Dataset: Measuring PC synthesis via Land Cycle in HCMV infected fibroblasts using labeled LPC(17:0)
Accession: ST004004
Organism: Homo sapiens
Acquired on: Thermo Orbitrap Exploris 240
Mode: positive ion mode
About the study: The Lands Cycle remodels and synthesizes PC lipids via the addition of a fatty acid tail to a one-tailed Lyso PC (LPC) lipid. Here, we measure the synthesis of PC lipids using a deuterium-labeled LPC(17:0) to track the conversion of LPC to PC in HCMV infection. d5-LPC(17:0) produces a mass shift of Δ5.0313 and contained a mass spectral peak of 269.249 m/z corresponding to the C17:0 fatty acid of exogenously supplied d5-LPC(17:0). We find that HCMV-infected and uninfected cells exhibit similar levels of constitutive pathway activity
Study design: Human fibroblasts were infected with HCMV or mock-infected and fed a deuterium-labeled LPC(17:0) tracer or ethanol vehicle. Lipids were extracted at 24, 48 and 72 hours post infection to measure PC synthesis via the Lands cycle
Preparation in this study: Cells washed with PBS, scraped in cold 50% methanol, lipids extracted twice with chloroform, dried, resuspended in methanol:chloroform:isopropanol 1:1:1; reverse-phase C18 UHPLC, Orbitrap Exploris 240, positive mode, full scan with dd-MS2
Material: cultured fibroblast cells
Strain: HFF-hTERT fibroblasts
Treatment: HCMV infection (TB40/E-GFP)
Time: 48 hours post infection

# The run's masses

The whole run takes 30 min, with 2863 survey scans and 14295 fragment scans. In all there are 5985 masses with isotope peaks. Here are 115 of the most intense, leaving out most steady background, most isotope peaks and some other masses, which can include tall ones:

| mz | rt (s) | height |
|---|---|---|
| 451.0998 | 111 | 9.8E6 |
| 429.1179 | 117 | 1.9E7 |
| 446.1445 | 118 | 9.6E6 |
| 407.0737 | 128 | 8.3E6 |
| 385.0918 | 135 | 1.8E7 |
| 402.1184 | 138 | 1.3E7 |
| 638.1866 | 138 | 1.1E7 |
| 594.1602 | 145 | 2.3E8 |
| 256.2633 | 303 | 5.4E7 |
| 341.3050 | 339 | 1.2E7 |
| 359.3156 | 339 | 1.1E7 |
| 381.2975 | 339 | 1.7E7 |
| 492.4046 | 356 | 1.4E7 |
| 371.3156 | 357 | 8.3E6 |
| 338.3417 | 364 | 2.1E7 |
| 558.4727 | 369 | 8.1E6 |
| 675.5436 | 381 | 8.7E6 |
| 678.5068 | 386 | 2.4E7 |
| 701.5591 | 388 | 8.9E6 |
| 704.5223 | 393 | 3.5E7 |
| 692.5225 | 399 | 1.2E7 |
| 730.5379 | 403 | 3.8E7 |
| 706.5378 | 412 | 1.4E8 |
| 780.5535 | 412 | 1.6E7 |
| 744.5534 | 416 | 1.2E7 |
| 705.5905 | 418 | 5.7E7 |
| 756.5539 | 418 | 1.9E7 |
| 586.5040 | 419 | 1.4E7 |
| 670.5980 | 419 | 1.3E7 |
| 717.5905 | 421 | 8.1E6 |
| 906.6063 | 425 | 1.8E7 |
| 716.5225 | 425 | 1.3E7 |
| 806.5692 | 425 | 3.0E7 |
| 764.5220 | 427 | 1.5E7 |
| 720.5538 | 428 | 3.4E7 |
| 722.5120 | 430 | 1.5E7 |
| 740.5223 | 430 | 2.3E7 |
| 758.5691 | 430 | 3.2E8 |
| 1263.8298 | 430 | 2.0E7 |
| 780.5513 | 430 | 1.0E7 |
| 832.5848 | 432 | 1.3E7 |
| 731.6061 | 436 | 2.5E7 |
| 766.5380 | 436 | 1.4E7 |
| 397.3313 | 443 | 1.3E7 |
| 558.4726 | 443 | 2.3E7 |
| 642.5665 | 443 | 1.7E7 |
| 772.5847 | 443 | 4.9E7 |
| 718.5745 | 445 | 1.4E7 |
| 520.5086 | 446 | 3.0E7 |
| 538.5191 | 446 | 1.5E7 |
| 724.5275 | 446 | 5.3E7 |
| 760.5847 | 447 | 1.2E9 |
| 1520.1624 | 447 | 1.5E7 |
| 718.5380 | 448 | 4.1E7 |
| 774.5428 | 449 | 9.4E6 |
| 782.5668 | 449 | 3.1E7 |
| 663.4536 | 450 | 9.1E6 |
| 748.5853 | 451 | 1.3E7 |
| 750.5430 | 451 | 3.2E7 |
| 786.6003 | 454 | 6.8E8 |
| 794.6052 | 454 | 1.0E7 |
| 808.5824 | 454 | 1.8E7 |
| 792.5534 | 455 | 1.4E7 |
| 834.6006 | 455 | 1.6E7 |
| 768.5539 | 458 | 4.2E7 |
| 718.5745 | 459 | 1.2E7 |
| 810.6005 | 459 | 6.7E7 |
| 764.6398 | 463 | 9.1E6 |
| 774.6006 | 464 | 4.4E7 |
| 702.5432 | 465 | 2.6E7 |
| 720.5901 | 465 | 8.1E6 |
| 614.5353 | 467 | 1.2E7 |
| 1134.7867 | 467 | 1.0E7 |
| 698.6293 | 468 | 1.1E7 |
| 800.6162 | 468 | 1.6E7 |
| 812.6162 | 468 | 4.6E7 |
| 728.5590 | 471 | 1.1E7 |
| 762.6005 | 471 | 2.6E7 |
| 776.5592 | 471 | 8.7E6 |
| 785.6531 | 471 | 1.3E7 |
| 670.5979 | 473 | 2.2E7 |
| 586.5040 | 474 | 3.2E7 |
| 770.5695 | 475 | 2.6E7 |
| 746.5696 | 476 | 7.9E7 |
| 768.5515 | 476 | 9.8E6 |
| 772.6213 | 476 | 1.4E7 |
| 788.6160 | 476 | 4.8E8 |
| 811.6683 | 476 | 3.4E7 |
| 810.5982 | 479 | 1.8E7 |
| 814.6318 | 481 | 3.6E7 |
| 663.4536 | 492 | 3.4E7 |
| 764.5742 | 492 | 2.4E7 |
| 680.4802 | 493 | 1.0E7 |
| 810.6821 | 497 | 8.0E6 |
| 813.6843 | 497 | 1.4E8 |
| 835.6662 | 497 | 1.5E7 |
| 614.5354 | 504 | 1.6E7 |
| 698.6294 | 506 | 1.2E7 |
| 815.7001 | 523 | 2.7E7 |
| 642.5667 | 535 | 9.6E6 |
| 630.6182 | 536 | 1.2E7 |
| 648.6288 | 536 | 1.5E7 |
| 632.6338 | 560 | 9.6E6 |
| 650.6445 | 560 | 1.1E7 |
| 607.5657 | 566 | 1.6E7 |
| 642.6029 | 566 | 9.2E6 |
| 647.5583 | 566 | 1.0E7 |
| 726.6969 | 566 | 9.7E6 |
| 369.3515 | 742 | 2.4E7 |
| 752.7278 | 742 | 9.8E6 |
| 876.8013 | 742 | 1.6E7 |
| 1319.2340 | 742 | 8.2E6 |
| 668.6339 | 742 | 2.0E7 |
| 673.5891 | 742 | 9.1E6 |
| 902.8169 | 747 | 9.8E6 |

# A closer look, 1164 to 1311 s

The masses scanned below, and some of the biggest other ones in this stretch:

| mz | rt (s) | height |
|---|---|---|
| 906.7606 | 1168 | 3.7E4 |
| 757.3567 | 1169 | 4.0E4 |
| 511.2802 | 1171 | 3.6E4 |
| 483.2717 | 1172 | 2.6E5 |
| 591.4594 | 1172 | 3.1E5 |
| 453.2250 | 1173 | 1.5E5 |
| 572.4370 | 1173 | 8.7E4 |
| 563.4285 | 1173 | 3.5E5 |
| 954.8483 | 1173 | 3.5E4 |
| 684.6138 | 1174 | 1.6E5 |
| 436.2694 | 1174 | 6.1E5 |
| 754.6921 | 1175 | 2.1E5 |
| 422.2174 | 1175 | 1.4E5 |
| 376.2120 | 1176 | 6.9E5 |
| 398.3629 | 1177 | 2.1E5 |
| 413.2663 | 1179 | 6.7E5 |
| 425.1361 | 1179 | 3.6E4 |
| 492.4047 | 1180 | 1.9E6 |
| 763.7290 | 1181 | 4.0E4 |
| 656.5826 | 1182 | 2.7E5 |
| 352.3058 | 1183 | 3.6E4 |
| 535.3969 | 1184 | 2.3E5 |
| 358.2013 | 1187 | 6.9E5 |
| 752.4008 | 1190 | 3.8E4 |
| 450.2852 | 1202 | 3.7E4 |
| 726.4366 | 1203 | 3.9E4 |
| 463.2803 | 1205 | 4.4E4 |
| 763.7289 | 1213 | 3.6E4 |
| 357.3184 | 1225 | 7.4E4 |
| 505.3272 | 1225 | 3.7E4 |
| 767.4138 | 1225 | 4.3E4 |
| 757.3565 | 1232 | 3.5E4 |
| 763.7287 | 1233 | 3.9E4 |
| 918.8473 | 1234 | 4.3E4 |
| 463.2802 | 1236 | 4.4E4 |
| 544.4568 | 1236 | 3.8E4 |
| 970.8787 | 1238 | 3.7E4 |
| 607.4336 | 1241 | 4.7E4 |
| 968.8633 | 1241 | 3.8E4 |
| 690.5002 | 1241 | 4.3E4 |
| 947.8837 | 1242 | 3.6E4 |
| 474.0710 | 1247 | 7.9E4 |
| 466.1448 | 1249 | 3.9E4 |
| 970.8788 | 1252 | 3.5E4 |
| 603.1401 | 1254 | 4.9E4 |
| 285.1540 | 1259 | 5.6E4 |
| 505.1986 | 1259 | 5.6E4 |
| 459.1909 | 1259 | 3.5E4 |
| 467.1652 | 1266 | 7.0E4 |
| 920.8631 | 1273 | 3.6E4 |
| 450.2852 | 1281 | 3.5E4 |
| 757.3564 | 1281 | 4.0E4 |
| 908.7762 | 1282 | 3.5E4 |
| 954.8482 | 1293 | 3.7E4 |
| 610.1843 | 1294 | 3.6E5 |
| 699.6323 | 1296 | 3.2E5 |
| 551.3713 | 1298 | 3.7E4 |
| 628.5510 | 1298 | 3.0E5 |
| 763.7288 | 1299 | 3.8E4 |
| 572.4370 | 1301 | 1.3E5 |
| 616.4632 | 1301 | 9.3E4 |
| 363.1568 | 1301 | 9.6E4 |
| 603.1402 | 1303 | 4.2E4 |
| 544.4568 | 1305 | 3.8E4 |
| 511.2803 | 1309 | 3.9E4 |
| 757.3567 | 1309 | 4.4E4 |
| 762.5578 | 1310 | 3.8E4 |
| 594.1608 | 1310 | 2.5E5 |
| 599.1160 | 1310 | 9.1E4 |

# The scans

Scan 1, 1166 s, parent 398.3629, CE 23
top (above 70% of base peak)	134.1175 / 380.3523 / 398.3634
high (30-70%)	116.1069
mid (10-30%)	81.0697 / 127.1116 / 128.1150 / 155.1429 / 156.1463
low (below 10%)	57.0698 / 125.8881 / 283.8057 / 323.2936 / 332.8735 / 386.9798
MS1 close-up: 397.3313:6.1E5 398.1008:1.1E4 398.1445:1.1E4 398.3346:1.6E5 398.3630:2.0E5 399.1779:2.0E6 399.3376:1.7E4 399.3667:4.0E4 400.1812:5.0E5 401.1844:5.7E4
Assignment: A weak lead: FA 18:1 amide of diisopropanolamine, C24H47NO3, [M+H]+.
Peaks: m/z 57.0698 C4H9+; m/z 81.0697 C6H9+; m/z 116.1069 C6H14NO+; m/z 127.1116 C8H15O+; m/z 134.1175 C6H16NO2+; m/z 155.1429 C10H19O+; m/z 323.2936 C21H39O2+ (C3H9NO lost); m/z 380.3523 C24H46NO2+ (H2O lost); m/z 398.3634 C24H48NO3+ (precursor)

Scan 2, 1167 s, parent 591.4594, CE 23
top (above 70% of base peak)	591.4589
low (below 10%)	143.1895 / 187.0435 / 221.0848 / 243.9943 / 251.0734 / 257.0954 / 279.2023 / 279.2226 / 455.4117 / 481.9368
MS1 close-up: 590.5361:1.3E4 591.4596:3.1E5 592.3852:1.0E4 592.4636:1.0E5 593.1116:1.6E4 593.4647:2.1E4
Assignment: Ion formula probably C34H64NaO6+. A better scan would help confirm this.

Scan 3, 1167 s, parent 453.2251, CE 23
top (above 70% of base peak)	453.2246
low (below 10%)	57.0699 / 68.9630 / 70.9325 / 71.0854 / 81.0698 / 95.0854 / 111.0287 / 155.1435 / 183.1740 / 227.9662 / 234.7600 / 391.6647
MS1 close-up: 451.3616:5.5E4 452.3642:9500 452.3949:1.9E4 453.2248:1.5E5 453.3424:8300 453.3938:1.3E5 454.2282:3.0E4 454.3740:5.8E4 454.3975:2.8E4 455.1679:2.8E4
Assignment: Ion formula probably C25H34NaO6+. Another ion of the same compound would help confirm this.
Peaks: m/z 57.0699 C4H9+; m/z 71.0854 C5H11+; m/z 81.0698 C6H9+; m/z 95.0854 C7H11+; m/z 111.0287 C2H7O5+; m/z 155.1435 C10H19O+; m/z 183.1740 C12H23O+; m/z 453.2246 C25H34NaO6+ (precursor)

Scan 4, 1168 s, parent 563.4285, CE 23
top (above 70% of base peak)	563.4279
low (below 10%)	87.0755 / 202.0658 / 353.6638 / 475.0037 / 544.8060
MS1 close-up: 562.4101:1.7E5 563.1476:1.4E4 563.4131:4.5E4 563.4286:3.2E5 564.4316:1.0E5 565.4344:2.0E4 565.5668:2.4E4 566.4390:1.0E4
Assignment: Ion formula probably C32H60NaO6+. A better scan would help confirm this.

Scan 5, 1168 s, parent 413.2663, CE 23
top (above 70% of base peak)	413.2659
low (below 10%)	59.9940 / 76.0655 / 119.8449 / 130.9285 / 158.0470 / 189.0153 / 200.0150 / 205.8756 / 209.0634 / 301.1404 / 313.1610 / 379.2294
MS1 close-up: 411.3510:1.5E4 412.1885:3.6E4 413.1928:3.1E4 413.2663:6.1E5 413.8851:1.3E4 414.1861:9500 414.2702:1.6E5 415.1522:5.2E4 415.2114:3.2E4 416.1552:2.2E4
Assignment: Tentatively Dioctyl Phthalate, CCCCCCCCOC(=O)c1ccccc1C(=O)OCCCCCCCC or a related isomer (C24H38O4, [M+Na]+). Class: Benzene and substituted derivatives.
Peaks: m/z 189.0153 C8H6NaO4+; m/z 301.1404 C16H22NaO4+; m/z 413.2659 C24H38NaO4+ (precursor)
Possible structures for C24H38O4 [M+Na]+ (probability): 0.43 Dioctyl Phthalate, CCCCCCCCOC(=O)c1ccccc1C(=O)OCCCCCCCC; 0.09 Diisooctyl phthalate, CC(C)CCCCCOC(=O)c1ccccc1C(=O)OCCCCCC(C)C; 0.03 CCCCCCCCOC(=O)c1ccccc1C(=O)OCC(C)CC(C)(C)C; 0.45 none of these

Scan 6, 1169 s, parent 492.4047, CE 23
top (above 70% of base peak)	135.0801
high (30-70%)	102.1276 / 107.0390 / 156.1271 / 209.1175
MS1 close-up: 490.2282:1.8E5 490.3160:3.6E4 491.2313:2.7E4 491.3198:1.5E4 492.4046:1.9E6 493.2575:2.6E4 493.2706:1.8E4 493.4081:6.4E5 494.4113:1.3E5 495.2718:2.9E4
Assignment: Ion formula probably C30H54NO4+.
Peaks: m/z 102.1276 C6H16N+; m/z 135.0801 C9H11O+; m/z 209.1175 C12H17O3+

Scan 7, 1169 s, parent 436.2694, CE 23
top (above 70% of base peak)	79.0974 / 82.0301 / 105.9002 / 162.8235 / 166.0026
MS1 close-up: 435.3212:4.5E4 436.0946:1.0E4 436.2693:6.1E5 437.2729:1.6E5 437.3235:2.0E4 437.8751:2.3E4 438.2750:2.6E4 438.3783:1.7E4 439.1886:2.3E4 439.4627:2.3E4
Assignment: Ion formula probably C24H38NO6+. Some main peaks are unassigned, so the spectrum may be mixed.

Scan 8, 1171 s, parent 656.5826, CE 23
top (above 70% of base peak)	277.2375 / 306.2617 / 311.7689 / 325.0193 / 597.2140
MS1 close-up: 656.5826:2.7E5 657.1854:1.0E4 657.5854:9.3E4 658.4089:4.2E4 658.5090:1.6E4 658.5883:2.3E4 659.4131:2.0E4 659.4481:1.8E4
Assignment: Ion formula probably C39H78NO6+. A better scan would help confirm this. Some main peaks are unassigned, so the spectrum may be mixed.

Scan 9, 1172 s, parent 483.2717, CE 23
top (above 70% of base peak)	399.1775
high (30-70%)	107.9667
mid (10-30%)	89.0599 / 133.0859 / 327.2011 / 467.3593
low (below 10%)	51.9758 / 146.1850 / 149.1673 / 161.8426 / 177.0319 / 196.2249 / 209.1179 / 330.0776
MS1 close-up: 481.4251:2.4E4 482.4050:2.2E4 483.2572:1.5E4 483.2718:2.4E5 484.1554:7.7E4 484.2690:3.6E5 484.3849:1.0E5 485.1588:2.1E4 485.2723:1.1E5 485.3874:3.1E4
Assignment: Formula: undetermined. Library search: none.

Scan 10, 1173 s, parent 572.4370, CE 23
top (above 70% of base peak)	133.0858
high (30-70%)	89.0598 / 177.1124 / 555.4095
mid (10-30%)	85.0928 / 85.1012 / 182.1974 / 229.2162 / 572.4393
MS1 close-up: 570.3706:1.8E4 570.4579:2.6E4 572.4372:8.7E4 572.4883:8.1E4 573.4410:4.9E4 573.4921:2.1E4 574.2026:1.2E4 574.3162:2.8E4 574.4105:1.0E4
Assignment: Tentatively CCCCCCCCCCOCCOCCOCCOCCOCCOCCOCCOCCOCCO or a related isomer (C28H58O10, [M+NH4]+). Class: Organooxygen compounds.
Peaks: m/z 85.1012 C6H13+; m/z 89.0598 C4H9O2+; m/z 133.0858 C6H13O3+; m/z 177.1124 C8H17O4+; m/z 229.2162 C14H29O2+; m/z 555.4095 C28H59O10+ (NH3 lost); m/z 572.4393 C28H62NO10+ (precursor)

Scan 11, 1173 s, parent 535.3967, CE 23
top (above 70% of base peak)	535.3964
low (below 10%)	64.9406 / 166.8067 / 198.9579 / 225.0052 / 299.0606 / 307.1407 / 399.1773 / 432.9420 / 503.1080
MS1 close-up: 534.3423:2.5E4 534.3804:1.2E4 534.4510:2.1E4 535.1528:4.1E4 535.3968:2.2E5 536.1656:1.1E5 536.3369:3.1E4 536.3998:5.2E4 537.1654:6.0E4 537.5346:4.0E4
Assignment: Ion formula probably C30H56NaO6+. Another ion of the same compound would help confirm this.

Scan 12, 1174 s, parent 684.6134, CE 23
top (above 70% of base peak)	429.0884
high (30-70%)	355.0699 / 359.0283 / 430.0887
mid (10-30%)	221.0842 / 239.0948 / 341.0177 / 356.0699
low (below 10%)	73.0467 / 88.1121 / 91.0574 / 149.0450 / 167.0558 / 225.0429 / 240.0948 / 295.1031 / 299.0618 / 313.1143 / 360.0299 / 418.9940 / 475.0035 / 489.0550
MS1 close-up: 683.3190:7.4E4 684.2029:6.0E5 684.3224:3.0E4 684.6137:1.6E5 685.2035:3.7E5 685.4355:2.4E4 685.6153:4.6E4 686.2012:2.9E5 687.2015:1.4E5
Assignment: Reads as siloxane background ion. The spectrum may be mixed.

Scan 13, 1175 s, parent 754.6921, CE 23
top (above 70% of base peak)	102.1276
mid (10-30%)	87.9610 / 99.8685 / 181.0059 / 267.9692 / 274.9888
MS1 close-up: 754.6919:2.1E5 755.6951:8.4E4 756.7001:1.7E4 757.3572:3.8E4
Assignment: Ion formula probably C46H92NO6+.

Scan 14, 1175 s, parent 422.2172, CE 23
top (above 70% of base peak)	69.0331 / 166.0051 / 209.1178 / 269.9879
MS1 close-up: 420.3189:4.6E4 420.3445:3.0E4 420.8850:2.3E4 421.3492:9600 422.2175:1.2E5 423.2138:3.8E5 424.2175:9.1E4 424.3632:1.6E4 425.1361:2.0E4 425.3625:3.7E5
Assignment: Ion formula probably C22H32NO7+. A better scan would help confirm this.
Peaks: m/z 69.0331 C4H5O+; m/z 209.1178 C12H17O3+

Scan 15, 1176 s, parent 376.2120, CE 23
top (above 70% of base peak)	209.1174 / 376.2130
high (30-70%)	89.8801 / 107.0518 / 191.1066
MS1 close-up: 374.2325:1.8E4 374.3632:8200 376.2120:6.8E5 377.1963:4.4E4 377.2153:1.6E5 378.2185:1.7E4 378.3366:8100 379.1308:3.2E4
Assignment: Composition C21H30NO5+; not identified further.
Peaks: m/z 191.1066 C12H15O2+; m/z 209.1174 C12H17O3+; m/z 376.2130 C21H30NO5+ (precursor)

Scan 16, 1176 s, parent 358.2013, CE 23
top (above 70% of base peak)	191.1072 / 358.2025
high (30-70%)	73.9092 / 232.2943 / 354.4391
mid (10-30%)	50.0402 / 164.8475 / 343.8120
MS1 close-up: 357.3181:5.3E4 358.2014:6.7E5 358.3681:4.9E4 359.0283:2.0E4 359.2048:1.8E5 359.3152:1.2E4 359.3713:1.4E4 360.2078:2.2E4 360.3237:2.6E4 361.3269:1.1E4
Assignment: Ion formula probably C21H28NO4+.

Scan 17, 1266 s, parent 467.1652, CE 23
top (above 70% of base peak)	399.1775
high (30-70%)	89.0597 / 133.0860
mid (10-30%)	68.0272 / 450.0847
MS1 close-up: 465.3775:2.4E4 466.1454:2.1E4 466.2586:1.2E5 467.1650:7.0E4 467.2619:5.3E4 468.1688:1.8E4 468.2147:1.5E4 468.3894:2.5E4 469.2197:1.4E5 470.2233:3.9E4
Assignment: Tentative formulas, best first: C17H33NaO11P+ 0.27. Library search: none.

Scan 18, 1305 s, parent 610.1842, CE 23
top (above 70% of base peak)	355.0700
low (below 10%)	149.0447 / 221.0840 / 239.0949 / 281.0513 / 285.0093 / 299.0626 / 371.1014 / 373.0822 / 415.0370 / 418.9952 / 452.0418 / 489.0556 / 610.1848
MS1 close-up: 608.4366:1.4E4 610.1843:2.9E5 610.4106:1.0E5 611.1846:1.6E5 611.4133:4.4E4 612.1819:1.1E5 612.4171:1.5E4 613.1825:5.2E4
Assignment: Reads as siloxane background ion.

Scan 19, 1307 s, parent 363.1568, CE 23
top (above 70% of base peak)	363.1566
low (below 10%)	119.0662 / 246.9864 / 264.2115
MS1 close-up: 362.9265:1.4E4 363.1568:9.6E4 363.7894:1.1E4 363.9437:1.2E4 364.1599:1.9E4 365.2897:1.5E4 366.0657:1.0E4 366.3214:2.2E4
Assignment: Ion formula probably C21H24NaO4+. Another ion of the same compound would help confirm this.

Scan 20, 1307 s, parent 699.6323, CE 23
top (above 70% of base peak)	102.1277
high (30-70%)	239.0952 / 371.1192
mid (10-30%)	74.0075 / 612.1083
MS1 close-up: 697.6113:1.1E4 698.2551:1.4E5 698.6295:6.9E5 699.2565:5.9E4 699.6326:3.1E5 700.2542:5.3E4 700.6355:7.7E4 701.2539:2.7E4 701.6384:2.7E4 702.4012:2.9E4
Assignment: Composition C42H84NO6+; not identified further. The selected precursor is its M+1 isotope peak.

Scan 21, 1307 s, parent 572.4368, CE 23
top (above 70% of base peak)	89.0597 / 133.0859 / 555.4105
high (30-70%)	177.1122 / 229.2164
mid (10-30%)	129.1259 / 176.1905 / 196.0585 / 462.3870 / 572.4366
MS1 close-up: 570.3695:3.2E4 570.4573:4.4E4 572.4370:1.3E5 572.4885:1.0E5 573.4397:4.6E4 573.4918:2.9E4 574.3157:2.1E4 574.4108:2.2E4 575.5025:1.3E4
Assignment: Tentatively CCCCCCCCCCOCCOCCOCCOCCOCCOCCOCCOCCOCCO or a related isomer (C28H58O10, [M+NH4]+).
Peaks: m/z 89.0597 C4H9O2+; m/z 133.0859 C6H13O3+; m/z 177.1122 C8H17O4+; m/z 229.2164 C14H29O2+; m/z 555.4105 C28H59O10+ (NH3 lost); m/z 572.4366 C28H62NO10+ (precursor)

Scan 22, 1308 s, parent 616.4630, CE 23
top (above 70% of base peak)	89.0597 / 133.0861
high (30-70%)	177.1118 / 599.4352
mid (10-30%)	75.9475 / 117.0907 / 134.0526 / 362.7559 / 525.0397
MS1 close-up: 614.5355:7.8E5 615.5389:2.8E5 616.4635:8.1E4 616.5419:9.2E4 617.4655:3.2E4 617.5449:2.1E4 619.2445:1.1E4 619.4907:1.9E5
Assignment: Tentatively CCCCCCCCCCOCCOCCOCCOCCOCCOCCOCCOCCOCCOCCO or a related isomer (C30H62O11, [M+NH4]+). The spectrum may be mixed.
Peaks: m/z 89.0597 C4H9O2+; m/z 117.0907 C6H13O2+; m/z 133.0861 C6H13O3+; m/z 177.1118 C8H17O4+; m/z 599.4352 C30H63O11+ (NH3 lost)
Possible structures for C30H62O11 [M+NH4]+ (probability): 0.41 CCCCCCCCCCOCCOCCOCCOCCOCCOCCOCCOCCOCCOCCO; 0.05 CCCCCCCCCCC(O)COCCOCCOCCOCCOCCOCCOCCOCCOCCO; 0.54 none of these

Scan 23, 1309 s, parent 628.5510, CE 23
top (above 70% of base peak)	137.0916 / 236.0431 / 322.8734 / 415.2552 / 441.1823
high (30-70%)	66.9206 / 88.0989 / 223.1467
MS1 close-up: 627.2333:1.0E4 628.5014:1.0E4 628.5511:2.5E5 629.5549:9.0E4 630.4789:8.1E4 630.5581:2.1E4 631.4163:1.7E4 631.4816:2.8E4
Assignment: Ion formula probably C37H74NO6+. A better scan would help confirm this. Some main peaks are unassigned, so the spectrum may be mixed.

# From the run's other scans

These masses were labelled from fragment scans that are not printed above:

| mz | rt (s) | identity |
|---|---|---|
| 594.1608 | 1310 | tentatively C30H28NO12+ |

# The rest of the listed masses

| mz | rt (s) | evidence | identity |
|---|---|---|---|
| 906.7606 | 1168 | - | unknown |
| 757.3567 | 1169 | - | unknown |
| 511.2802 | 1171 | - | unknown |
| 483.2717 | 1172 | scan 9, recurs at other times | unknown (perhaps background, or a peak's tail) |
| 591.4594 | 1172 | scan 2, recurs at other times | tentatively C34H64NaO6+ (perhaps background, or a peak's tail) |
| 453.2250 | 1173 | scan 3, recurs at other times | tentatively C25H34NaO6+ (perhaps background, or a peak's tail) |
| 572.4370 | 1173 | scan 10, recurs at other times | tentatively CCCCCCCCCCOCCOCCOCCOCCOCCOCCOCCOCCOCCO or an isomer, C28H58O10 [M+NH4]+, usually a lab contaminant (perhaps background, or a peak's tail) |
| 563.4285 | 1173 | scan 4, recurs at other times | tentatively C32H60NaO6+ (perhaps background, or a peak's tail) |
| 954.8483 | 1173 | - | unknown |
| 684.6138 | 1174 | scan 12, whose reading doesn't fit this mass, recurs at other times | unknown (perhaps background, or a peak's tail) |
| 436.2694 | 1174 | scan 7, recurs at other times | tentatively C24H38NO6+ (the spectrum may be mixed) (perhaps background, or a peak's tail) |
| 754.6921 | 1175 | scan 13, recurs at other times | tentatively C46H92NO6+ (perhaps background, or a peak's tail) |
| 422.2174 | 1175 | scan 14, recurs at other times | tentatively C22H32NO7+ (perhaps background, or a peak's tail) |
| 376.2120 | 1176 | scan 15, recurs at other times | C21H30NO5+ (perhaps background, or a peak's tail) |
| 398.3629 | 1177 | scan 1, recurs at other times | tentatively FA 18:1 amide of diisopropanolamine, C24H47NO3 [M+H]+, usually a lab contaminant (perhaps background, or a peak's tail) |
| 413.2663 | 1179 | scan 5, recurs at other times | tentatively Dioctyl Phthalate or an isomer, C24H38O4 [M+Na]+, usually a lab contaminant (perhaps background, or a peak's tail) |
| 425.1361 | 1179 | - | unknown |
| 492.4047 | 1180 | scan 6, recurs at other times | tentatively C30H54NO4+ (perhaps background, or a peak's tail) |
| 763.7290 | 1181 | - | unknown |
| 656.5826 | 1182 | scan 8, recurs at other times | tentatively C39H78NO6+ (the spectrum may be mixed) (perhaps background, or a peak's tail) |
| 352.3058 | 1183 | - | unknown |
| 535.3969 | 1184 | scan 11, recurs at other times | tentatively C30H56NaO6+ (perhaps background, or a peak's tail) |
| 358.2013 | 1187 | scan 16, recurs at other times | tentatively C21H28NO4+ (perhaps background, or a peak's tail) |
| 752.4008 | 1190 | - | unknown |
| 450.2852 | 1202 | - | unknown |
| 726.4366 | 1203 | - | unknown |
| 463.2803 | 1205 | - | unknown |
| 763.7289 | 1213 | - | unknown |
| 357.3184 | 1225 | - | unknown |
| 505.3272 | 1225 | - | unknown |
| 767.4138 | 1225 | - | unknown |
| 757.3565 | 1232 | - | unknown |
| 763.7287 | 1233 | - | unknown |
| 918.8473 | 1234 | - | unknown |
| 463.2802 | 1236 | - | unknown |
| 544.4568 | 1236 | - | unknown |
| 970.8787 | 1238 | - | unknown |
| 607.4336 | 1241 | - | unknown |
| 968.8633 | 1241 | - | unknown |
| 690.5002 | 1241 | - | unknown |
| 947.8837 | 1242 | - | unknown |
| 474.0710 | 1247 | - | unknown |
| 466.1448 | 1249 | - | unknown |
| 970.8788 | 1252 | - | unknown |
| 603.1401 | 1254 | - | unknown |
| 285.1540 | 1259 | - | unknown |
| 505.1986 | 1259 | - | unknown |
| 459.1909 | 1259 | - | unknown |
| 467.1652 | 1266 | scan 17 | unknown |
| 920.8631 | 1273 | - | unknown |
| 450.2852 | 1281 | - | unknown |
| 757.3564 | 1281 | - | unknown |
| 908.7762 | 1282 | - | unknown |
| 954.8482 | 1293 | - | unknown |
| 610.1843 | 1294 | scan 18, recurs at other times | probably a siloxane background ion (perhaps background, or a peak's tail) |
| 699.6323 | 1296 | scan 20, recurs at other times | perhaps an isotope peak of C42H84NO6+ (perhaps background, or a peak's tail) |
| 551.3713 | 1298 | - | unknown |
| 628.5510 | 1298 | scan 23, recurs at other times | tentatively C37H74NO6+ (the spectrum may be mixed) (perhaps background, or a peak's tail) |
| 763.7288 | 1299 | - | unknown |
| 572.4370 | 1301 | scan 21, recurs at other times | tentatively CCCCCCCCCCOCCOCCOCCOCCOCCOCCOCCOCCOCCO or an isomer, C28H58O10 [M+NH4]+, usually a lab contaminant (perhaps background, or a peak's tail) |
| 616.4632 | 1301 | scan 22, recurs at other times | tentatively CCCCCCCCCCOCCOCCOCCOCCOCCOCCOCCOCCOCCOCCO or an isomer, C30H62O11 [M+NH4]+ (the spectrum may be mixed), usually a lab contaminant (perhaps background, or a peak's tail) |
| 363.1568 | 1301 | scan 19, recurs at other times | tentatively C21H24NaO4+ (perhaps background, or a peak's tail) |
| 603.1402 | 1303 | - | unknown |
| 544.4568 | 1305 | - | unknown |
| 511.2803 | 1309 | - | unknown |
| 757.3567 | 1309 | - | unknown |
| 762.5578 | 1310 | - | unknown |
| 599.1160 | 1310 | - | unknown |